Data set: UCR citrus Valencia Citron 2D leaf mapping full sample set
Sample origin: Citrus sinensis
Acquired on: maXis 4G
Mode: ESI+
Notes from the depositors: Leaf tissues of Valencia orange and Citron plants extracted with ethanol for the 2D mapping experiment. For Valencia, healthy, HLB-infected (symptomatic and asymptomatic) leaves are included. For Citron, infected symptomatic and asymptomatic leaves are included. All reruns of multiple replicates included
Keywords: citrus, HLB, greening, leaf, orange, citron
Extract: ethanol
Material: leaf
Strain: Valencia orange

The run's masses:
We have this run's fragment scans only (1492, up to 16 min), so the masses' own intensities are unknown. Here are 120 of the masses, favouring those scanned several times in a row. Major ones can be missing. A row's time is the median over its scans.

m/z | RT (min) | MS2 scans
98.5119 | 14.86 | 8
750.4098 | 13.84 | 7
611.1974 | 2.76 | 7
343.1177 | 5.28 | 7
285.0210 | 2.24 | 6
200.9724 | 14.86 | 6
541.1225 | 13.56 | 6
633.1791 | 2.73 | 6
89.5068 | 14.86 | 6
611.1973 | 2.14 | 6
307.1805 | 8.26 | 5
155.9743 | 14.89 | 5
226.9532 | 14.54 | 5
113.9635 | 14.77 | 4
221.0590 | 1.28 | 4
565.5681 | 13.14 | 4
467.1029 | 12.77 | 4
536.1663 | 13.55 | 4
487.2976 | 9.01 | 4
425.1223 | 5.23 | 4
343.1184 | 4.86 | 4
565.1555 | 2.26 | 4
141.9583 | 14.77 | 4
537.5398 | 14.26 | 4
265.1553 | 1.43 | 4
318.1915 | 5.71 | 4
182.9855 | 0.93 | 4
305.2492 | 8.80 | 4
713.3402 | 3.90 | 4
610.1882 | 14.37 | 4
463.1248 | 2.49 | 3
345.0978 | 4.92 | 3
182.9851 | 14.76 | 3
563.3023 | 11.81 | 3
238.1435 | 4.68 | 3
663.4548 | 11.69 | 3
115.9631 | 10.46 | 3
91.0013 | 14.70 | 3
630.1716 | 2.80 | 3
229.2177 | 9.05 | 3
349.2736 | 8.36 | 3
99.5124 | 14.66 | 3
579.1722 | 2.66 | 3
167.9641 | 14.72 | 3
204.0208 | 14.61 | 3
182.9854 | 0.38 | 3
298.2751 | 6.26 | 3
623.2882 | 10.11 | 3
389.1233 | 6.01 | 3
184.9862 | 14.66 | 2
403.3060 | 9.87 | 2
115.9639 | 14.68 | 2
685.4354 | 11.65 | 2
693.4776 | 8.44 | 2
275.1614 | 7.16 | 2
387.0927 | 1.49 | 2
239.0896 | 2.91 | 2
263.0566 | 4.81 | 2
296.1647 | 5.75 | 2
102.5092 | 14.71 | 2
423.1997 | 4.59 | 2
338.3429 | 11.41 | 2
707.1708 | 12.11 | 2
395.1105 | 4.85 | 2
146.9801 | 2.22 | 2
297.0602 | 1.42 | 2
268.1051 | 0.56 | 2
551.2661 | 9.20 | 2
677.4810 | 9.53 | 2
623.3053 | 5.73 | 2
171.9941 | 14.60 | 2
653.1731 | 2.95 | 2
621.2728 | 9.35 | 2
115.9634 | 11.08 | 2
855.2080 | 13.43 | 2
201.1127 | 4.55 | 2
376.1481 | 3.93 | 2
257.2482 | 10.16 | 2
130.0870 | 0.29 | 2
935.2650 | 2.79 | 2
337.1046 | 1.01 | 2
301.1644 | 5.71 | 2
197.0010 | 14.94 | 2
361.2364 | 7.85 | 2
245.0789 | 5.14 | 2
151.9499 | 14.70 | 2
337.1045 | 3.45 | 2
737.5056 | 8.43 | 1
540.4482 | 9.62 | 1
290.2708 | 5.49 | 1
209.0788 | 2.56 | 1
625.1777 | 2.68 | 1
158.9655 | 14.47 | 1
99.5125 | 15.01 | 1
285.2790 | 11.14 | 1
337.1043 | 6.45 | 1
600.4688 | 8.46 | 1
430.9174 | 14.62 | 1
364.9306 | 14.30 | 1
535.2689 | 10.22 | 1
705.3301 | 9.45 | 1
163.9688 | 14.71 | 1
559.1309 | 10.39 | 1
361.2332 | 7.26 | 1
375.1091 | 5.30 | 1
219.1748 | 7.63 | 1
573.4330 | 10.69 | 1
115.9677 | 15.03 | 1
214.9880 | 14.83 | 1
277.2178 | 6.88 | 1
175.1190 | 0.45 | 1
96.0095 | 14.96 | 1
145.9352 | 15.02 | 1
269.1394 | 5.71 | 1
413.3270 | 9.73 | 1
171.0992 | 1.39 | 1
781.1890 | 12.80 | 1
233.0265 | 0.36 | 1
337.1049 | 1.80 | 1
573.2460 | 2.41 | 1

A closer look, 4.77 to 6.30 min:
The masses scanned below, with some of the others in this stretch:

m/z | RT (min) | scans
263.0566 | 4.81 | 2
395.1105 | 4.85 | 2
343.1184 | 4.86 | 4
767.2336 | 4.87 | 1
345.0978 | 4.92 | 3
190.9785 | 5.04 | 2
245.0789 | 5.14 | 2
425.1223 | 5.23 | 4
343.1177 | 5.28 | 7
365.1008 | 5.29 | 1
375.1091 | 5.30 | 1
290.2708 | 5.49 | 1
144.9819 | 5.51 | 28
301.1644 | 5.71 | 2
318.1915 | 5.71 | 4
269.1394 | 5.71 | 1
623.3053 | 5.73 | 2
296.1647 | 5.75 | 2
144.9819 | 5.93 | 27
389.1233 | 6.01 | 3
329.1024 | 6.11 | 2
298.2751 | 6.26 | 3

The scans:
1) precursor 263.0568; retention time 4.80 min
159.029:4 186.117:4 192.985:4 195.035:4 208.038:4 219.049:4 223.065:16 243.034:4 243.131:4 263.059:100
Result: Likely siloxane background ion. This scan alone may not settle the call.

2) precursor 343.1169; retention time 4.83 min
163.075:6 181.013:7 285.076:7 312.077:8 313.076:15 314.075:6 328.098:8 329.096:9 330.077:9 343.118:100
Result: C19H19O6+; most likely C19H18O6 as [M+H]+. No structure assigned.

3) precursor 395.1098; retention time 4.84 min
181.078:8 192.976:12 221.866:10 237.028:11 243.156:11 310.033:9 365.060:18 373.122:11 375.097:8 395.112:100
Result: The ion is C20H20NaO7+. This scan alone may not settle the call.

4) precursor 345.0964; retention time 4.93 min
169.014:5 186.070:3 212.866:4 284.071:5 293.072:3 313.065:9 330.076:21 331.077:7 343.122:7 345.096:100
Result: Best ion formula, uncertain: C18H17O7+.

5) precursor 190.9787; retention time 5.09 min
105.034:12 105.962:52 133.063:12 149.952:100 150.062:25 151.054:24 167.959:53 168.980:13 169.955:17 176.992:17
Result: Likely inorganic or metal-containing ion. This scan alone may not settle the call.

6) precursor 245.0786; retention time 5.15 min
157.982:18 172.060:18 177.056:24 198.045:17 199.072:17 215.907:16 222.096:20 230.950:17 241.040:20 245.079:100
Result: Best ion formula, uncertain: C12H14NaO4+. This scan alone may not settle the call. Much of the strong signal is not assigned to this ion.

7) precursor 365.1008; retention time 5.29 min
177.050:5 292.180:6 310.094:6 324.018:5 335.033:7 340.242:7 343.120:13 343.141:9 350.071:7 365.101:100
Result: The ion is C19H18NaO6+. This scan alone may not settle the call.

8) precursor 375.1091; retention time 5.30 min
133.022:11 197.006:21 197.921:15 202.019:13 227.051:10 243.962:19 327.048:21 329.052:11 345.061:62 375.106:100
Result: Tentatively skullcapflavone II, COc1cccc(O)c1-c1cc(=O)c2c(O)c(OC)c(OC)c(OC)c2o1 or a related isomer (C19H18O8, [M+H]+). Class: Flavonoids.
Ranked candidates for C19H18O8 [M+H]+: skullcapflavone II, COc1cccc(O)c1-c1cc(=O)c2c(O)c(OC)c(OC)c(OC)c2o1 9% | 8-Methoxycirsilineol, COc1cc(-c2cc(=O)c3c(O)c(OC)c(OC)c(OC)c3o2)ccc1O 3% | not listed 88%
Peak formulas, by exact mass: m/z 375.106 precursor | m/z 345.061 C17H13O8+ loss of C2H6 | m/z 327.048 C17H11O7+ | m/z 197.006 C8H5O6+

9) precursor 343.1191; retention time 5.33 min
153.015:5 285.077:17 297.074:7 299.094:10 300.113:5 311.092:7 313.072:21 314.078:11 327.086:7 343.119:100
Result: Tentatively Scutellarein tetramethyl ether, COc1ccc(-c2cc(=O)c3c(OC)c(OC)c(OC)cc3o2)cc1 or a related isomer (C19H18O6, [M+H]+). Class: Flavonoids.
Ranked candidates for C19H18O6 [M+H]+: Scutellarein tetramethyl ether, COc1ccc(-c2cc(=O)c3c(OC)c(OC)c(OC)cc3o2)cc1 5% | 5,6,7-trimethoxy-2-(2-methoxyphenyl)chromen-4-one, COc1ccccc1-c1cc(=O)c2c(OC)c(OC)c(OC)cc2o1 3% | 6-Demethoxytangeretin, COc1ccc(-c2cc(=O)c3c(OC)cc(OC)c(OC)c3o2)cc1 3% | not listed 89%
Peak formulas, by exact mass: m/z 343.119 precursor | m/z 327.086 C18H15O6+ loss of CH4 | m/z 313.072 C17H13O6+ loss of C2H6 | m/z 311.092 C18H15O5+ loss of CH4O | m/z 297.074 C17H13O5+ loss of C2H6O | m/z 285.077 C16H13O5+ loss of C3H6O

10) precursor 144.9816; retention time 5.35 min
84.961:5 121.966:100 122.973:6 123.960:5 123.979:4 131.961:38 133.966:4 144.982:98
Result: Likely inorganic or metal-containing ion.

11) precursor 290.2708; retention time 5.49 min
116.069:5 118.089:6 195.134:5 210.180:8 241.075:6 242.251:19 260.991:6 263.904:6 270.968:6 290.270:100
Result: Best ion formula, uncertain: C16H36NO3+. This scan alone may not settle the call.

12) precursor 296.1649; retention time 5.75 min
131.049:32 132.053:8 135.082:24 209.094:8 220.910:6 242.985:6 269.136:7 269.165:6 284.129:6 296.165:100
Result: C19H22NO2+; most likely C19H21NO2 as [M+H]+. No structure assigned.

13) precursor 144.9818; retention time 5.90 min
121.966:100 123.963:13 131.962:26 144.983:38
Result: Likely inorganic or metal-containing ion.

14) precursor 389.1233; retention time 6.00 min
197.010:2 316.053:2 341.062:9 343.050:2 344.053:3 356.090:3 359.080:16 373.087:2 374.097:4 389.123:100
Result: The ion is C20H21O8+. This scan alone may not settle the call.

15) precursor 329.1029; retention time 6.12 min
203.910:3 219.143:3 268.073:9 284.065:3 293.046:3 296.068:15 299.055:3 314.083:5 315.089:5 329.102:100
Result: C18H17O6+; most likely C18H16O6 as [M+H]+. No structure assigned.

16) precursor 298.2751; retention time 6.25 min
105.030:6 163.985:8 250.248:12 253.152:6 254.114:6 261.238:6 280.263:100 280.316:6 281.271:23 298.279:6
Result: C18H36NO2+; most likely C18H35NO2 as [M+H]+. No structure assigned.
Peak formulas, by exact mass: m/z 280.263 C18H34NO+ loss of H2O

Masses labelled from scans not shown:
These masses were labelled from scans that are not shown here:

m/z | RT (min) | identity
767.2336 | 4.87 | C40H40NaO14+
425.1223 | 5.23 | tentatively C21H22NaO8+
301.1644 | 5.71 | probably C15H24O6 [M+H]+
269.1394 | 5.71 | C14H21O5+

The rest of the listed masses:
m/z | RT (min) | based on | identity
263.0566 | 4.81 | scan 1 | probably a siloxane background ion
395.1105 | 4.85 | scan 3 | probably C20H20NaO7+
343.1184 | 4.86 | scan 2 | probably C19H18O6 [M+H]+
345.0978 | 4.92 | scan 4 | tentatively C18H17O7+
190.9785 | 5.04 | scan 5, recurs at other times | probably an inorganic or metal-containing ion (perhaps background, or a peak's tail)
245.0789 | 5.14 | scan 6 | tentatively C12H14NaO4+ (the spectrum may be mixed)
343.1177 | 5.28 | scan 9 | tentatively Scutellarein tetramethyl ether or an isomer, C19H18O6 [M+H]+
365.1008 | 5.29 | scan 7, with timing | probably [M+Na]+ of the molecule that gives 343.1177 (tentatively Scutellarein tetramethyl ether or an isomer)
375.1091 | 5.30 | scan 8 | tentatively skullcapflavone II or an isomer, C19H18O8 [M+H]+
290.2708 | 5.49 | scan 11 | tentatively C16H36NO3+
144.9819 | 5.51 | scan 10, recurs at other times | probably an inorganic or metal-containing ion (perhaps background, or a peak's tail)
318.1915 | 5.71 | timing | probably [M+NH4]+ of the molecule that gives 301.1644 (C15H24O6)
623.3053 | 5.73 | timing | probably [2M+Na]+ of the molecule that gives 301.1644 (C15H24O6)
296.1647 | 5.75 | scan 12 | probably C19H21NO2 [M+H]+
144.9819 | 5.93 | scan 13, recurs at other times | probably an inorganic or metal-containing ion (perhaps background, or a peak's tail)
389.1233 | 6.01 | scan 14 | probably C20H21O8+
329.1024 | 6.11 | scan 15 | probably C18H16O6 [M+H]+
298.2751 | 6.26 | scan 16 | probably C18H35NO2 [M+H]+

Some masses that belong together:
- At 5.28 min, 2 masses probably come from one molecule, tentatively Scutellarein tetramethyl ether or an isomer (C19H18O6): 343.1177 [M+H]+ and 365.1008 [M+Na]+.
- At 5.71 min, 3 masses probably come from one molecule, C15H24O6: 301.1644 [M+H]+, 318.1915 [M+NH4]+ and 623.3053 [2M+Na]+.